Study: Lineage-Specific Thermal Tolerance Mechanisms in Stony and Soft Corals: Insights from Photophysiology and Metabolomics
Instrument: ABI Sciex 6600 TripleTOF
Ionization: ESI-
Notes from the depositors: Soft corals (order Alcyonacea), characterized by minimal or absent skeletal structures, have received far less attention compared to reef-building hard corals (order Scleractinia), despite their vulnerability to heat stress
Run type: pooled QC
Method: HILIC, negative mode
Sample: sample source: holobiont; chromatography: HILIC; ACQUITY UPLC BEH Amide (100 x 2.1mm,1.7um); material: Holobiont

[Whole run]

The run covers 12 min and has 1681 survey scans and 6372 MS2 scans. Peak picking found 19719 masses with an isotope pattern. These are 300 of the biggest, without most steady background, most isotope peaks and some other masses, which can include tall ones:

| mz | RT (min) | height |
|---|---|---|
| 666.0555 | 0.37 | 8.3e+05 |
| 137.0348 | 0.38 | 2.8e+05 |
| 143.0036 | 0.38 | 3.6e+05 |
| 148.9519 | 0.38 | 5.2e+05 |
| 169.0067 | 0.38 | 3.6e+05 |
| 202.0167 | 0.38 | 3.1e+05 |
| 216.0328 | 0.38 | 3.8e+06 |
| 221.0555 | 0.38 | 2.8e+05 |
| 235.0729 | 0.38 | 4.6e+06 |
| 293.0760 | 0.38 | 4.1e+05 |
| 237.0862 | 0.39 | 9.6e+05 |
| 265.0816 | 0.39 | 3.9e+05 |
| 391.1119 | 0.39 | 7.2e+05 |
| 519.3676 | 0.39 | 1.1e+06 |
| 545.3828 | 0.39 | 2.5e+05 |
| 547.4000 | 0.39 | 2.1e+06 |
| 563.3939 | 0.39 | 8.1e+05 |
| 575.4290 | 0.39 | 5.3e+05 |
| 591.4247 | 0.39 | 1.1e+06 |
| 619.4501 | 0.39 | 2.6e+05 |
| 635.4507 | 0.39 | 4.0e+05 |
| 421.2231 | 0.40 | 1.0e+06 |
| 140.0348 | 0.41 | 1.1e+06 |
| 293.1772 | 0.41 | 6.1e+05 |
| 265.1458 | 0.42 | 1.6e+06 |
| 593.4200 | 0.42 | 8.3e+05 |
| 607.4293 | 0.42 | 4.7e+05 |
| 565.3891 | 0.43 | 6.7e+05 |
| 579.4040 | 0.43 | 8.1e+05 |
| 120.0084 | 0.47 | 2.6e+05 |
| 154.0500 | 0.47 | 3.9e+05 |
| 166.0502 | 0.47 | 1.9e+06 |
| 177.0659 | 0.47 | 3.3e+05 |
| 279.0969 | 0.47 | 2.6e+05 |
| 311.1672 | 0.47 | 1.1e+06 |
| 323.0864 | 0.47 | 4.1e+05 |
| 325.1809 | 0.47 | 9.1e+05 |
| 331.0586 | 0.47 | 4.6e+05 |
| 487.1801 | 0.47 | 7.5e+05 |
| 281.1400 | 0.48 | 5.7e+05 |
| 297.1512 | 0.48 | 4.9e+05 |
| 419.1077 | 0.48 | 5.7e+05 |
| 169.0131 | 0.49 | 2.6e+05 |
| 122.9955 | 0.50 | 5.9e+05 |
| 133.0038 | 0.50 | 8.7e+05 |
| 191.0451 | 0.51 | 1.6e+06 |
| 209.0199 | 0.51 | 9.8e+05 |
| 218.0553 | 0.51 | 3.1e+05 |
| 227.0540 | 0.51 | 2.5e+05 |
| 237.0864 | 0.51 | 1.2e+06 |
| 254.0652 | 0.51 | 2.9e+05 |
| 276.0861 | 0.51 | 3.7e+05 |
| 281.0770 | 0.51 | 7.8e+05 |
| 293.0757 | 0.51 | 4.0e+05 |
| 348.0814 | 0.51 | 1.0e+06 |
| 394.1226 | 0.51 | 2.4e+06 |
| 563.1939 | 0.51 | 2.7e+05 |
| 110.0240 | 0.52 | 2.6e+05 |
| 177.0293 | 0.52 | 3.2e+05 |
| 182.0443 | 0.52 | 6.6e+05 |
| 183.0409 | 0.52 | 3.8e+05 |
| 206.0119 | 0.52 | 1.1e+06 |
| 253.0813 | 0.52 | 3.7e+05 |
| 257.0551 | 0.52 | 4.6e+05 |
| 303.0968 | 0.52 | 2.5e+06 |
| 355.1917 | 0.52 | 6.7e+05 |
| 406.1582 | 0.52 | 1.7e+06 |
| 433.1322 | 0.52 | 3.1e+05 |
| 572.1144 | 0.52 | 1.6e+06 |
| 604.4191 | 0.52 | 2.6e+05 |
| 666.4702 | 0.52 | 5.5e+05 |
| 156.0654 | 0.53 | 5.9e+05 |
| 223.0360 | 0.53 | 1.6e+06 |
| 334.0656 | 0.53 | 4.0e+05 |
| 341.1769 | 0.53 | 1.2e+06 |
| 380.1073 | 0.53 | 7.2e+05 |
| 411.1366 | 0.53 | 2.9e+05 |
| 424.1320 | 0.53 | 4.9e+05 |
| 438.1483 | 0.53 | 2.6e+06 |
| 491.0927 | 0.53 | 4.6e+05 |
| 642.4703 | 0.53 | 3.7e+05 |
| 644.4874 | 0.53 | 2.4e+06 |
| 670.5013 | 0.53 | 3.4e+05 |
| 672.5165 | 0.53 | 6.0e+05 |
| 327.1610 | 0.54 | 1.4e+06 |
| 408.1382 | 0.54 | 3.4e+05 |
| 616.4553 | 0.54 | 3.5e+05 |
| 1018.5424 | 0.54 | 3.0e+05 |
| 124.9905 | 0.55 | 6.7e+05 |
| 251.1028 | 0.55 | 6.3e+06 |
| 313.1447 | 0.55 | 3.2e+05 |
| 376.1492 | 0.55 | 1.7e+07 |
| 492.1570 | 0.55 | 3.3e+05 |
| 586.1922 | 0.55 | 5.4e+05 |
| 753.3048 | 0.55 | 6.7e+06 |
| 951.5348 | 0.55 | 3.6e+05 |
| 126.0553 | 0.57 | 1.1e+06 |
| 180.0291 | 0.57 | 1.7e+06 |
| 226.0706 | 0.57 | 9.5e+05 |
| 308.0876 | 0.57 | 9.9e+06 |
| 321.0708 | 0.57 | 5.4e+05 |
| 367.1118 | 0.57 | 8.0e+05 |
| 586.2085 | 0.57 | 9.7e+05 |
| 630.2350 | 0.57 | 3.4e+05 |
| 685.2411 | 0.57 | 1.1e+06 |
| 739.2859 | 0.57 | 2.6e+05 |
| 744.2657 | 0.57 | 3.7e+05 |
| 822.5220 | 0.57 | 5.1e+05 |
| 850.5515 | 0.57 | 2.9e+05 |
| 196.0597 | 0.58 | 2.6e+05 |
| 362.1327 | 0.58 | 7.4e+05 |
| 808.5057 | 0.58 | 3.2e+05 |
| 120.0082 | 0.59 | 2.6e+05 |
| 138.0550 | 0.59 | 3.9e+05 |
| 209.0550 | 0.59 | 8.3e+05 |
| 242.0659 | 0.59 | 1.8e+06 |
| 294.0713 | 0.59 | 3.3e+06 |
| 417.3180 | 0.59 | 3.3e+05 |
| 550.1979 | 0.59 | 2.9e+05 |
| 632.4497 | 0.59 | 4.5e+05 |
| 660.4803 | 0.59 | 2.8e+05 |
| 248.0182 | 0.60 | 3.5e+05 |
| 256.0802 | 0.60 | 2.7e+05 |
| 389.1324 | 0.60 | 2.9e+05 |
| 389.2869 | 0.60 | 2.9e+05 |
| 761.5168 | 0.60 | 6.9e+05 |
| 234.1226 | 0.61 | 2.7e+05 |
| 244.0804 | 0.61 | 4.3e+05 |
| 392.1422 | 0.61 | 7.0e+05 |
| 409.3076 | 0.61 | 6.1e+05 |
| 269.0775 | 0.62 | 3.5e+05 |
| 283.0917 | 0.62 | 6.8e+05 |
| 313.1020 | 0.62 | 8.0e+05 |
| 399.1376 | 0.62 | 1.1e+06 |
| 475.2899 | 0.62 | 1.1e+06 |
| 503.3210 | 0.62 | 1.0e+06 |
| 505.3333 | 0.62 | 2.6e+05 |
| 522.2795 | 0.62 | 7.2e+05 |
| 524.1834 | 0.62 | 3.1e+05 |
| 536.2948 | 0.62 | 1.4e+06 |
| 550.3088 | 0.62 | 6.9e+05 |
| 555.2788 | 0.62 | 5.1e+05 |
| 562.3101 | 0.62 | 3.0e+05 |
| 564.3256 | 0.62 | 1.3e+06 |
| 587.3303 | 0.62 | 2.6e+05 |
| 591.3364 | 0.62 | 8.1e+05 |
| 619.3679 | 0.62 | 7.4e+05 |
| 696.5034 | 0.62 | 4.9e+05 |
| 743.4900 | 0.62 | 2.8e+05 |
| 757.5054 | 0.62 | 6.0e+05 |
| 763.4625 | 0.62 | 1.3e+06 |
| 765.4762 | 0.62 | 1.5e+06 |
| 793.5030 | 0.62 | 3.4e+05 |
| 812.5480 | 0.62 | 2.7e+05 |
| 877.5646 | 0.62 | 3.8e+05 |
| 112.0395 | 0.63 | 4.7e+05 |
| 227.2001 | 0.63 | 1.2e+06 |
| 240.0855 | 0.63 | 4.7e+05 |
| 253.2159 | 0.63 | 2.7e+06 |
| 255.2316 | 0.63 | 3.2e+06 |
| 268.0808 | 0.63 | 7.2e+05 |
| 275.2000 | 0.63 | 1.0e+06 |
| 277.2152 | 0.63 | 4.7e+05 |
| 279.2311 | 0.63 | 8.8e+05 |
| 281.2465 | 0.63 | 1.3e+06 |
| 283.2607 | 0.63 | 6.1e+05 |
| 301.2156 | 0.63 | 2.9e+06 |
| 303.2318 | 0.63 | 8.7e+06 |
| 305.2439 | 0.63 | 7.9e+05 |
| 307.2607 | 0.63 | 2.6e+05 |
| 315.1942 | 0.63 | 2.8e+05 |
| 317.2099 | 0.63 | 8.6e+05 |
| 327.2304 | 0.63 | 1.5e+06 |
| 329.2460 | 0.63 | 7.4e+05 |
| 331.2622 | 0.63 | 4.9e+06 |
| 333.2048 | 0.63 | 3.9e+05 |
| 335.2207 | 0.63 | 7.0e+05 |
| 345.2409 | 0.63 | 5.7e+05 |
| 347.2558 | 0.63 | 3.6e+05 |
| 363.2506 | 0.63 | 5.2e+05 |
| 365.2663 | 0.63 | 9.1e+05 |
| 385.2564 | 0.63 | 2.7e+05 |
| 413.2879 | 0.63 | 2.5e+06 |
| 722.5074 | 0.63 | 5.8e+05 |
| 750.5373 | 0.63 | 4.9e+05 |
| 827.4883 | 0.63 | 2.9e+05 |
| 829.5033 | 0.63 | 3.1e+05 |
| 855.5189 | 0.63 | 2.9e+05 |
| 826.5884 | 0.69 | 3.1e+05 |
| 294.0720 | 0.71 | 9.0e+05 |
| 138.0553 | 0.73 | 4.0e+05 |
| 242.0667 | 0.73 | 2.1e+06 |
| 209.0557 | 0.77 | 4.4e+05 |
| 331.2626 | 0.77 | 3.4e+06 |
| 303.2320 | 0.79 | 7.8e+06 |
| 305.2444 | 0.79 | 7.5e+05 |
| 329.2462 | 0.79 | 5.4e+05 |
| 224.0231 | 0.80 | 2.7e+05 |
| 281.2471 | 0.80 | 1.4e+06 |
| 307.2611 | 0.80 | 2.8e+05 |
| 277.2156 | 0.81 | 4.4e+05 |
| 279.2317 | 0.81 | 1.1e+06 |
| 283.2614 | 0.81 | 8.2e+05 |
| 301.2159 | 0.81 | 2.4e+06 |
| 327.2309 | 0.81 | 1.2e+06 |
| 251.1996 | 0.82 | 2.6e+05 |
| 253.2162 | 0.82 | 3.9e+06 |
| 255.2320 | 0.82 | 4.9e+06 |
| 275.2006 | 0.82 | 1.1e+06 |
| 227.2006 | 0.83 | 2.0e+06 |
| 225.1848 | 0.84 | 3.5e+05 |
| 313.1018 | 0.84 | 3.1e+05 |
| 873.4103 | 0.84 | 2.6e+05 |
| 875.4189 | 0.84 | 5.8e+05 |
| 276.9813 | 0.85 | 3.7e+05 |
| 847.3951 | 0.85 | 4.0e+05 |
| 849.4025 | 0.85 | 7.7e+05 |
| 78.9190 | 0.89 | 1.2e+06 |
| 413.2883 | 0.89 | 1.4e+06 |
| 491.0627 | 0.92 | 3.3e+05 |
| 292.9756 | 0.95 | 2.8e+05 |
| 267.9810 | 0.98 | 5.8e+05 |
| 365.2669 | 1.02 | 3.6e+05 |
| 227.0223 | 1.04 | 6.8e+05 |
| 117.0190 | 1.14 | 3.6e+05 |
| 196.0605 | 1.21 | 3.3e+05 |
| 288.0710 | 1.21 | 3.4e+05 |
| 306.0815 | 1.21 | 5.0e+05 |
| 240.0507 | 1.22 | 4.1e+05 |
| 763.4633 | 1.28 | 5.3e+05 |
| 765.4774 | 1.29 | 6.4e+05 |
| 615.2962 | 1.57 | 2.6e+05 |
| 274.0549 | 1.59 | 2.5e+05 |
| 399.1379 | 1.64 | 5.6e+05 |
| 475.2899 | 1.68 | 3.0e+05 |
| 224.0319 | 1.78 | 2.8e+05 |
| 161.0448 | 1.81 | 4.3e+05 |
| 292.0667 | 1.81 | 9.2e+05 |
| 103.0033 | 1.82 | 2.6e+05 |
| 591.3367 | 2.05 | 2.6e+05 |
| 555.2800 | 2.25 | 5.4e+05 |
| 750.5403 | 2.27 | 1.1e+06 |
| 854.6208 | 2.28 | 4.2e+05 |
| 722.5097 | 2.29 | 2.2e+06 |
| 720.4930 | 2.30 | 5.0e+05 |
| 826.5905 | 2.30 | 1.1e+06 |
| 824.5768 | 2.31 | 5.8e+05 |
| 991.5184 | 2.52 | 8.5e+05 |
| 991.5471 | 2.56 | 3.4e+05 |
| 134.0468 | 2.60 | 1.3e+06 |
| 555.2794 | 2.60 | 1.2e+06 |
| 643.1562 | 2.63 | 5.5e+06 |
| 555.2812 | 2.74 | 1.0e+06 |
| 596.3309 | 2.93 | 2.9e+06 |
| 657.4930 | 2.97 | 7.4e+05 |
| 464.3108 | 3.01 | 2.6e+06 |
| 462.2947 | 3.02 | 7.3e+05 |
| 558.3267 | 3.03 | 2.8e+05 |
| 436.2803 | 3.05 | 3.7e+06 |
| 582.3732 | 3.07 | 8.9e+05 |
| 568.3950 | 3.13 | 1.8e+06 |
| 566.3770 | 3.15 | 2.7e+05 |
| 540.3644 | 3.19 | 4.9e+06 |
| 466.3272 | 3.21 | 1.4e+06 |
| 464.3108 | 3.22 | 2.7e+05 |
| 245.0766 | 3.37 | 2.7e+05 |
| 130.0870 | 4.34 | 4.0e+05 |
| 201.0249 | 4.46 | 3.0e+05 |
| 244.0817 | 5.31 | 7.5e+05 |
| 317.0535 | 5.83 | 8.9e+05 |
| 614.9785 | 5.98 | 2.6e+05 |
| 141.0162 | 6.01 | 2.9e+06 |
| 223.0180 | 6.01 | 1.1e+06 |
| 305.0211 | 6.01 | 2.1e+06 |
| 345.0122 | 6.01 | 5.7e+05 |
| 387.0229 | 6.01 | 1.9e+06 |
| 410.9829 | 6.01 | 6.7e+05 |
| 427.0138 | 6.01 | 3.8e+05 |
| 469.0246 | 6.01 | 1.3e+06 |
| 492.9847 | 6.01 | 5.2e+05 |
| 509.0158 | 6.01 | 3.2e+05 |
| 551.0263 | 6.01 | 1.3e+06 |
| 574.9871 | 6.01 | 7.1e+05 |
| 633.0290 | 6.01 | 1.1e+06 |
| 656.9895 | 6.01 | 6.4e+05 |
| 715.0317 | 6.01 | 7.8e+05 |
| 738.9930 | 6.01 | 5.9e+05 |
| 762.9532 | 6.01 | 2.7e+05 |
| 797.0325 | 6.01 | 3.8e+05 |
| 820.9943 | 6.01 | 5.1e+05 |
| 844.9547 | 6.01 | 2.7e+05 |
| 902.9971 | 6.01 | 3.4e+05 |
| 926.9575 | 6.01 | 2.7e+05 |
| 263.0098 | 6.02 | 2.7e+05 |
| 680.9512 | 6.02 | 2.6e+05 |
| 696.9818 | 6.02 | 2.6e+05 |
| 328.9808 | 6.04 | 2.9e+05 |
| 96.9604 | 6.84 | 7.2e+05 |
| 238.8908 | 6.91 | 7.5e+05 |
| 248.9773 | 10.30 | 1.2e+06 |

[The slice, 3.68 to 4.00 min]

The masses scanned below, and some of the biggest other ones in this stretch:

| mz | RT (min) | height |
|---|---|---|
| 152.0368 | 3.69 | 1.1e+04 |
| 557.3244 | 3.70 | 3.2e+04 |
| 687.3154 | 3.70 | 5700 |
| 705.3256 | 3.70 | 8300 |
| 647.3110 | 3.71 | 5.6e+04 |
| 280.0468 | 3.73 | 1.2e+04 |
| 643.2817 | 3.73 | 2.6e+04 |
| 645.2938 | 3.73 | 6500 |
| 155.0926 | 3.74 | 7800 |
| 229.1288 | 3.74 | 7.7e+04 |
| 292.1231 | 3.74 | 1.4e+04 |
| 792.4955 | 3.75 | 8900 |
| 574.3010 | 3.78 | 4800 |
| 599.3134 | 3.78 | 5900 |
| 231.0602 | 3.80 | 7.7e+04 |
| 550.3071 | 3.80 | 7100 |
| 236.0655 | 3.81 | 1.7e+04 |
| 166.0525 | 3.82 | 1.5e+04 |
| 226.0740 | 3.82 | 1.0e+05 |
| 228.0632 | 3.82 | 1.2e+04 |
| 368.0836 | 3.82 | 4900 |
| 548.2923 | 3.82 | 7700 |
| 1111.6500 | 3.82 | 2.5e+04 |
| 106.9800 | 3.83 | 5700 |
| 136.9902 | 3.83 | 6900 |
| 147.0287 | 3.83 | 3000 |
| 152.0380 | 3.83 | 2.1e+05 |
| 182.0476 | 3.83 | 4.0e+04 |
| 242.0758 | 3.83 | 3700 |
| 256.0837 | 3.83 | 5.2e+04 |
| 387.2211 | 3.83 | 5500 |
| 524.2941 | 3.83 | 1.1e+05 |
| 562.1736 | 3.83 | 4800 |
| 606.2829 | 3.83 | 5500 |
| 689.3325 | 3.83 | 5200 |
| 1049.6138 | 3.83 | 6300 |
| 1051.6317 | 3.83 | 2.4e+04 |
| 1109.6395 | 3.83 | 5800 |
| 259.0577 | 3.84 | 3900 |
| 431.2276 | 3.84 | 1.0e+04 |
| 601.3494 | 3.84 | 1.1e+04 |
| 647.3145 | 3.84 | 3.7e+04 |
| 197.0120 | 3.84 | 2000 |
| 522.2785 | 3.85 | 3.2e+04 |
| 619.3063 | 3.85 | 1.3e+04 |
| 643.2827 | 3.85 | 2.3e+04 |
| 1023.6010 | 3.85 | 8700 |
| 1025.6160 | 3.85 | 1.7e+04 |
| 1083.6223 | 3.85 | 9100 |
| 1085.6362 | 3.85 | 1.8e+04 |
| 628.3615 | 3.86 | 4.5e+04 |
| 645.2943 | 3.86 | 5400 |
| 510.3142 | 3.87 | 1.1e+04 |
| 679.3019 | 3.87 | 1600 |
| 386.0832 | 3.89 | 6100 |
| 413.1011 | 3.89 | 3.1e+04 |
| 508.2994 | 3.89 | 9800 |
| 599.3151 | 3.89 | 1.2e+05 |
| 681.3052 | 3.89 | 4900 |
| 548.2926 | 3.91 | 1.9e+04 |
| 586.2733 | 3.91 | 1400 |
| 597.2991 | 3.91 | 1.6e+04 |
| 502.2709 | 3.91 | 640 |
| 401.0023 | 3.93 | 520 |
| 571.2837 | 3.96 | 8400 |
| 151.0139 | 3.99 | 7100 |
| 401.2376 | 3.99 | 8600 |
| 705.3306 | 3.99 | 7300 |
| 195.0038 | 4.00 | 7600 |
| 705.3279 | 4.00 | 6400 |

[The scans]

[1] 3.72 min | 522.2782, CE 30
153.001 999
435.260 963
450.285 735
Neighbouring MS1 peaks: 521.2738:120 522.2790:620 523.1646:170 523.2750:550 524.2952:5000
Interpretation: Tentative composition C24H45NO9P-. A better scan would help confirm this.

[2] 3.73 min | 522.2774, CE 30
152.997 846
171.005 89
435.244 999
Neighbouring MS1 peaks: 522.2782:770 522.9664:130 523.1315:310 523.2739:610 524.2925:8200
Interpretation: Composition C24H45NO9P-; not identified further.

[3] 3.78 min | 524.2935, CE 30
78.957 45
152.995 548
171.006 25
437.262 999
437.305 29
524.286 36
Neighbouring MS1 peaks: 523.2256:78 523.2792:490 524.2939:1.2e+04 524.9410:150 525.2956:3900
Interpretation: Composition C24H47NO9P-; not identified further. A better scan would help confirm this.

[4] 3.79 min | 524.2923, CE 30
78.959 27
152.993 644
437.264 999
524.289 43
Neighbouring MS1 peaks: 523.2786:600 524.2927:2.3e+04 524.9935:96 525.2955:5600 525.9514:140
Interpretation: Probably LPS 18:0, C24H48NO9P, as [M-H]-. (p = 0.84).
Fragment ions:
437.264 = C21H42O7P- (C3H5NO2 lost)

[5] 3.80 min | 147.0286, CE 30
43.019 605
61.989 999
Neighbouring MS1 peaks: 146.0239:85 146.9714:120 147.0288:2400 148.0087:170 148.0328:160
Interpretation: Tentative composition C5H7O5-. A better scan would help confirm this. Some main peaks are unassigned, so the spectrum may be mixed.

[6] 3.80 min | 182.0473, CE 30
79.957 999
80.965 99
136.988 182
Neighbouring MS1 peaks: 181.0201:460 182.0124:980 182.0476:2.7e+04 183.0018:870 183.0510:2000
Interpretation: C5H12NO4S-; most likely C5H13NO4S as [M-H]-. No structure assigned. (p = 0.91). Likely class: Organic sulfonic acids and derivatives. A better scan would help confirm this.
Fragment ions:
80.965 = HO3S-
Chance of each structure for C5H13NO4S [M-H]-:
CN(C)C(O)CCS(=O)(=O)O (in silico) (13%)
not listed (87%)

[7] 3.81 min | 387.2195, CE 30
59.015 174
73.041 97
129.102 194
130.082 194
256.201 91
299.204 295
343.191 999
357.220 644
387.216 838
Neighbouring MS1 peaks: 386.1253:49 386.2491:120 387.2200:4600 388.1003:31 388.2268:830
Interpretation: Small ions: 73.041 C2H5N2O-, 59.015 C2H3O2-.

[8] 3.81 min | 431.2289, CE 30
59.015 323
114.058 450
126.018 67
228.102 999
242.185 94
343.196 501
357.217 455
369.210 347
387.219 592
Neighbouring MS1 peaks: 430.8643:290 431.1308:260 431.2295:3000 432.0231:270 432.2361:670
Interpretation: C22H31N4O5-; most likely C22H32N4O5 as [M-H]-. No structure assigned. (p = 0.91). Likely class: Polypeptides. A better scan would help confirm this.
Fragment ions:
242.185 = C12H24N3O2-
228.102 = C14H14NO2-
114.058 = C5H8NO2-
59.015 = C2H3O2-
Chance of each structure for C22H32N4O5 [M-H]-:
CC(N)C(=O)NC(C(=O)NC(Cc1ccccc1)C(=O)N1CCCC1C(=O)O)C(C)C (in silico) (7%)
CC(N)C(=O)NC(Cc1ccccc1)C(=O)NC(C(=O)N1CCCC1C(=O)O)C(C)C (in silico) (7%)
not listed (86%)

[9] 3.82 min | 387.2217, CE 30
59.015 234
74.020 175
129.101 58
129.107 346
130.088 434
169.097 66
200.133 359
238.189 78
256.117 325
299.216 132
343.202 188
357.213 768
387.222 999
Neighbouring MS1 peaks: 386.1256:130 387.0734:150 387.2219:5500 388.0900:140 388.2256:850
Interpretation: Comes out with scan 8, whose fragments include this mass, so it may be a piece formed before the scan. From this scan alone: Tentative composition C17H31N4O6-. A better scan would help confirm this. (p = 0.83).
Fragment ions:
387.222 = C17H31N4O6- (precursor)
357.213 = C16H29N4O5- (CH2O lost)
256.117 = C12H18NO5-
238.189 = C13H24N3O-
169.097 = C8H13N2O2-
130.088 = C6H12NO2-
59.015 = C2H3O2-

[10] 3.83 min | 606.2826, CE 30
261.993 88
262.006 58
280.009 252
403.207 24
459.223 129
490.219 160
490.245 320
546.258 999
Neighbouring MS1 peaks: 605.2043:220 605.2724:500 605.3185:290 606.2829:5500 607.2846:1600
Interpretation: Formula candidates: C31H45NO9P- 0.34. Losses from the precursor: C2H4O2 to 546.258.

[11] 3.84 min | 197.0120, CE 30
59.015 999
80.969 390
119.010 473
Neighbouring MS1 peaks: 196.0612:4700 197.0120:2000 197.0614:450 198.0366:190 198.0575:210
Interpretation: Tentative composition C5H9O6S-. (p = 0.59).
Fragment ions:
59.015 = C2H3O2-

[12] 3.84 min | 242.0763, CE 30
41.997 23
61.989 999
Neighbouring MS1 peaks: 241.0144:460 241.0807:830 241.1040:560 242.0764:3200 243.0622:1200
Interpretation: Composition C9H12N3O5-; not identified further. A better scan would help confirm this. (p = 0.97)

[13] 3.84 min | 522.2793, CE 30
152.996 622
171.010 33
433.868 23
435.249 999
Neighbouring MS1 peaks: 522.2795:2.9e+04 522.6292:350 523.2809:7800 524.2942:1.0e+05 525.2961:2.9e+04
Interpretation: [M-H]- of LPS 18:1, C24H46NO9P. (p = 0.91).
Fragment ions:
435.249 = C21H40O7P- (C3H5NO2 lost)
152.996 = C3H6O5P-

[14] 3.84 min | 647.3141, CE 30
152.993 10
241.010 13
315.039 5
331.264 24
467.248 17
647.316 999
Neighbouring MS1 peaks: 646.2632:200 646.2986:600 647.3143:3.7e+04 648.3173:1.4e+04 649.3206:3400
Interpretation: Composition C31H52O12P-; not identified further. (p = 0.99). Likely class: Glycerophospholipids.
Fragment ions:
647.316 = C31H52O12P- (precursor)
331.264 = C22H35O2-
241.010 = C6H10O8P-

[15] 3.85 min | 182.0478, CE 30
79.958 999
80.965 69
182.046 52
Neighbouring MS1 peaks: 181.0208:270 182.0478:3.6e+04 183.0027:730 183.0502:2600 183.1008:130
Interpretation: C5H12NO4S-; most likely C5H13NO4S as [M-H]-. No structure assigned. (p = 0.91). Likely class: Organic sulfonic acids and derivatives. A better scan would help confirm this.
Fragment ions:
80.965 = HO3S-
Chance of each structure for C5H13NO4S [M-H]-:
CN(C)C(O)CCS(=O)(=O)O (in silico) (13%)
not listed (87%)

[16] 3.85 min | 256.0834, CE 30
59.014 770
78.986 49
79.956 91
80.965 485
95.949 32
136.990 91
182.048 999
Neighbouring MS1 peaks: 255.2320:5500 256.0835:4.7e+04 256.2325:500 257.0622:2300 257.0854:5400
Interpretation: Formula candidates: C8H18NO6S- 0.32. Small ions: 59.014 C2H3O2-.

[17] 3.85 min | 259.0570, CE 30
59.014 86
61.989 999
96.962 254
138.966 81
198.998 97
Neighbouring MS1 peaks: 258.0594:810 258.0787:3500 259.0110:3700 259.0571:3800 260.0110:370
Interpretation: Tentative composition C9H12N3O4S-. What was isolated is the M+1 isotope of that ion. (p = 0.69) The spectrum may be mixed.

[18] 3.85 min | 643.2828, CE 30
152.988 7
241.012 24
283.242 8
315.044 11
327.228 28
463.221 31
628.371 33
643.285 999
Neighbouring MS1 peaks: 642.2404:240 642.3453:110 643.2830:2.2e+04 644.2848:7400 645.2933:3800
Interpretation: Composition C31H48O12P-; not identified further. (p = 0.96). Likely class: Glycerophospholipids.
Fragment ions:
643.285 = C31H48O12P- (precursor)
463.221 = C25H36O6P-
283.242 = C21H31-

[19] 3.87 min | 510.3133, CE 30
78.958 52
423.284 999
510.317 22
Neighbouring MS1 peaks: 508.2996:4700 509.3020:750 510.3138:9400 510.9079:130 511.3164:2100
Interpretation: Composition C24H49NO8P-; not identified further.

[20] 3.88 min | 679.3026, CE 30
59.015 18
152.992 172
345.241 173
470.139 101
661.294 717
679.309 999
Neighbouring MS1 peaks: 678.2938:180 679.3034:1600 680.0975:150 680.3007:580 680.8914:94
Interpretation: [M-H]- of C40H44N2O8; best candidate, uncertain: O=C1CCC2(O)C3Cc4cc(-c5cc6c7c(c5O)OC5C(=O)CCC8(O)C(C6)N(CC6CC6)CCC758)c(O)c5c4C2(CCN3CC2CC2)C1O5. (p = 0.53).
Fragment ions:
679.309 = C40H43N2O8- (precursor)
661.294 = C40H41N2O7- (H2O lost)
Chance of each structure for C40H44N2O8 [M-H]-:
O=C1CCC2(O)C3Cc4cc(-c5cc6c7c(c5O)OC5C(=O)CCC8(O)C(C6)N(CC6CC6)CCC758)c(O)c5c4C2(CCN3CC2CC2)C1O5 (53%)
not listed (47%)

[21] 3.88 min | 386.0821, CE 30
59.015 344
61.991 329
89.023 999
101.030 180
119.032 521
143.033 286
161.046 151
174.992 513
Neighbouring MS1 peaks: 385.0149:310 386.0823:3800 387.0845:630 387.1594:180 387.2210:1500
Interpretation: Small ions: 89.023 C3H5O3-, 59.015 C2H3O2-. Possible markers: 89.023 (lactate).

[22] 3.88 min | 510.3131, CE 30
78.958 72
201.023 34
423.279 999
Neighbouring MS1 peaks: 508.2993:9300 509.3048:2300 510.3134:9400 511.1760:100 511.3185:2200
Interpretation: Composition C24H49NO8P-; not identified further.

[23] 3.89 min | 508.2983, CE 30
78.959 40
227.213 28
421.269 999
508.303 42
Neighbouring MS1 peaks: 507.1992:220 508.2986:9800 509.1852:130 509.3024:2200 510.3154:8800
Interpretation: Tentatively the lipid LPS O-18:1 (C24H48NO8P, [M-H]-). (p = 0.63).
Fragment ions:
508.303 = C24H47NO8P- (precursor)
421.269 = C21H42O6P- (C3H5NO2 lost)
78.959 = O3P-

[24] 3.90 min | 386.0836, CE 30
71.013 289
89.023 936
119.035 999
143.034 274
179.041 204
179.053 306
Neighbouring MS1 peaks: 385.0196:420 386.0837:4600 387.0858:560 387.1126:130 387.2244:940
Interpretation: Formula candidates: C17H21ClNO5S- 0.15. Small ions: 89.023 C3H5O3-, 71.013 C3H3O2-. Possible markers: 89.023 (lactate).

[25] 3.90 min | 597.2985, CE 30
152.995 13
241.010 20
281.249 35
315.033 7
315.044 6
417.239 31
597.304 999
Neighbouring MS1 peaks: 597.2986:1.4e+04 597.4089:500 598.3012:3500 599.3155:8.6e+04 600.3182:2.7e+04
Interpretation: C27H50O12P-; most likely C27H51O12P as [M-H]-. No structure assigned. (p = 0.98). Likely class: Glycerophospholipids.
Fragment ions:
597.304 = C27H50O12P- (precursor)
417.239 = C21H38O6P-
281.249 = C18H33O2-
241.010 = C6H10O8P-
152.995 = C3H6O5P-

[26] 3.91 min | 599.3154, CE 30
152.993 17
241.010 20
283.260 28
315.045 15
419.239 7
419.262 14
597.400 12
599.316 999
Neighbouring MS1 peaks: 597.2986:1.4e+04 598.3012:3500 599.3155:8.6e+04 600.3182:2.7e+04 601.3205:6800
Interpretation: Fragments are those of a lysophosphatidylinositol. Mass fits LPI 18:0, C27H53O12P, as [M-H]-.
Fragment ions:
599.316 = C27H52O12P- (precursor)
419.262 = C21H39O8-
241.010 = C6H10O8P-

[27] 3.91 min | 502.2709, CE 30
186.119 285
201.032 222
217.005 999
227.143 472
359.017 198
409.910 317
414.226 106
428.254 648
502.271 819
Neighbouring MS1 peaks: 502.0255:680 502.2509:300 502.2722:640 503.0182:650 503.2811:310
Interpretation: Formula candidates: C28H41NO5P- 0.13. The spectrum may be mixed.

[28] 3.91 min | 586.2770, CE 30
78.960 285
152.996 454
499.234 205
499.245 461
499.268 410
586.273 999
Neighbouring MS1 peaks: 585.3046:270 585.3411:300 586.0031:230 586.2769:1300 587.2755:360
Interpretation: Probably PS 22:4, C28H46NO10P, as [M-H]-. (p = 0.82).
Fragment ions:
586.273 = C28H45NO10P- (precursor)
499.245 = C25H40O8P- (C3H5NO2 lost)
152.996 = C3H6O5P-
78.960 = O3P-

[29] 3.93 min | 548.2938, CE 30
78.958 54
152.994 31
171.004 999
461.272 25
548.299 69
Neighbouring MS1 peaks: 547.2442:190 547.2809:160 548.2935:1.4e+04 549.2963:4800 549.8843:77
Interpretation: Tentatively the lipid LPS 20:2 (C26H48NO9P, [M-H]-). (p = 0.67).
Fragment ions:
548.299 = C26H47NO9P- (precursor)
171.004 = C3H8O6P-
78.958 = O3P-

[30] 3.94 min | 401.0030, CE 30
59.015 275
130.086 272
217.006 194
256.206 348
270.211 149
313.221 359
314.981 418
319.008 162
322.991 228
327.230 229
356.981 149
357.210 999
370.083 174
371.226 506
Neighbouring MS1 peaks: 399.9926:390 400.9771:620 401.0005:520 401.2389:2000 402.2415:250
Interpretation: Small ions: 59.015 C2H3O2-. The spectrum may be mixed.

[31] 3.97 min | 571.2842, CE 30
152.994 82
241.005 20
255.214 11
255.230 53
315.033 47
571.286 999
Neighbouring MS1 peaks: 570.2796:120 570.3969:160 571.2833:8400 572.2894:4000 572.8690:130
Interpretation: Probably LPI 16:0, C25H49O12P, as [M-H]-. (p = 0.72).
Fragment ions:
571.286 = C25H48O12P- (precursor)
255.230 = C16H31O2-
255.214 = C19H27-
152.994 = C3H6O5P-

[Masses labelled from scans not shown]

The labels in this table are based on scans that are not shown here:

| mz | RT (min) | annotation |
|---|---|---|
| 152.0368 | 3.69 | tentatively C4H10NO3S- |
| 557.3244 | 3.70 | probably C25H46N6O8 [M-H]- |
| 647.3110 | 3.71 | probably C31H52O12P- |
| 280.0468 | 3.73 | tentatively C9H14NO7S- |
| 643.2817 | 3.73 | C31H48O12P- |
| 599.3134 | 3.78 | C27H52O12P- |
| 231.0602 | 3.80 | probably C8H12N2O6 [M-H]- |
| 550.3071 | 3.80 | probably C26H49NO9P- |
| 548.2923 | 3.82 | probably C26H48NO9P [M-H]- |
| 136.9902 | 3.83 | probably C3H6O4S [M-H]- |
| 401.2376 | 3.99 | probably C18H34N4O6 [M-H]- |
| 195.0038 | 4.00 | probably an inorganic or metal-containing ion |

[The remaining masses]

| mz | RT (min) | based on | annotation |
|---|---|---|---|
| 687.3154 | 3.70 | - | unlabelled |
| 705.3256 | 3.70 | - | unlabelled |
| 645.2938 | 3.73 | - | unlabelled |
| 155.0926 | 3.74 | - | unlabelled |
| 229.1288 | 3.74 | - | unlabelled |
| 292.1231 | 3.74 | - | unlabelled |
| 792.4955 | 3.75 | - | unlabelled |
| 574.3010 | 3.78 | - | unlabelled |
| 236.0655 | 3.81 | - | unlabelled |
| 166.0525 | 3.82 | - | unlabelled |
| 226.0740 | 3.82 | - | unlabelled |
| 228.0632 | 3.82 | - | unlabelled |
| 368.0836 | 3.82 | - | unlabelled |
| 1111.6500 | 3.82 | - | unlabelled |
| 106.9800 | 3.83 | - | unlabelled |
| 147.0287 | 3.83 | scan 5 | tentatively C5H7O5- (the spectrum may be mixed) |
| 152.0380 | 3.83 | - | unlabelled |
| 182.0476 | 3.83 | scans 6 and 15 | probably C5H13NO4S [M-H]- |
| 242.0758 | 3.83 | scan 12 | probably C9H12N3O5- |
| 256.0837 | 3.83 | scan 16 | unlabelled |
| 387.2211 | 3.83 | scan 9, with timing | C17H31N4O6-, probably an in-source fragment of the molecule that gives 431.2276 (C22H32N4O5) |
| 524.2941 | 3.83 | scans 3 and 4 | likely LPS 18:0, C24H48NO9P [M-H]- |
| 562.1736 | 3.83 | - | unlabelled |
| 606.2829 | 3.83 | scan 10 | unlabelled |
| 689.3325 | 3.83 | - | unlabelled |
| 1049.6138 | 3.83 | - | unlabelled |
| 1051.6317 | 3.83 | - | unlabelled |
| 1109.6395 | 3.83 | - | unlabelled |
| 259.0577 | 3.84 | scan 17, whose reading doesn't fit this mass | unlabelled |
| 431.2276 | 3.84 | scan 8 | probably C22H32N4O5 [M-H]- |
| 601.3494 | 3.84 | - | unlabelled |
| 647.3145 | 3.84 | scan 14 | C31H52O12P- |
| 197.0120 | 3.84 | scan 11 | tentatively C5H9O6S- |
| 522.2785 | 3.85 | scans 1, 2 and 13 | LPS 18:1, C24H46NO9P [M-H]- |
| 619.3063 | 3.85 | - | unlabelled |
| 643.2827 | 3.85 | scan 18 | C31H48O12P- |
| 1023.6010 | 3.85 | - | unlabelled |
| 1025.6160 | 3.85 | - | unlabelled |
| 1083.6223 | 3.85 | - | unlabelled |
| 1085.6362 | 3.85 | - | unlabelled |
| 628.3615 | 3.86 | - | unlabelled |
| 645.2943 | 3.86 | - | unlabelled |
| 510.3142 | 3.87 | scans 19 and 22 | probably C24H49NO8P- |
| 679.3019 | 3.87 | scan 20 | tentatively O=C1CCC2(O)C3Cc4cc(-c5cc6c7c(c5O)OC5C(=O)CCC8(O)C(C6)N(CC6CC6)CCC758)c(O)c5c4C2(CCN3CC2CC2)C1O5, C40H44N2O8 [M-H]- |
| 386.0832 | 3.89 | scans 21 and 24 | unlabelled |
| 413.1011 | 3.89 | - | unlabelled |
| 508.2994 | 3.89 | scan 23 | tentatively LPS O-18:1, C24H48NO8P [M-H]- |
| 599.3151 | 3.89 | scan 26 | LPI 18:0, C27H53O12P [M-H]- |
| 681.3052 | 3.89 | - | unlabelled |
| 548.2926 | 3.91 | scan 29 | tentatively LPS 20:2, C26H48NO9P [M-H]- |
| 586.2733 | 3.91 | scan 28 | likely PS 22:4, C28H46NO10P [M-H]- |
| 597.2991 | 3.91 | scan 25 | probably C27H51O12P [M-H]- |
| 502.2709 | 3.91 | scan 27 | unlabelled |
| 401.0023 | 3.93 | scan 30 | unlabelled |
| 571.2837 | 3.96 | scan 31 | likely LPI 16:0, C25H49O12P [M-H]- |
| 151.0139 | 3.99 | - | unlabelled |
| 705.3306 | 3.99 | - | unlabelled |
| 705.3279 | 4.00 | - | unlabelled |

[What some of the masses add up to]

- At 3.84 min, 2 masses probably come from one molecule, C22H32N4O5: 431.2276 [M-H]- and 387.2211 fragment.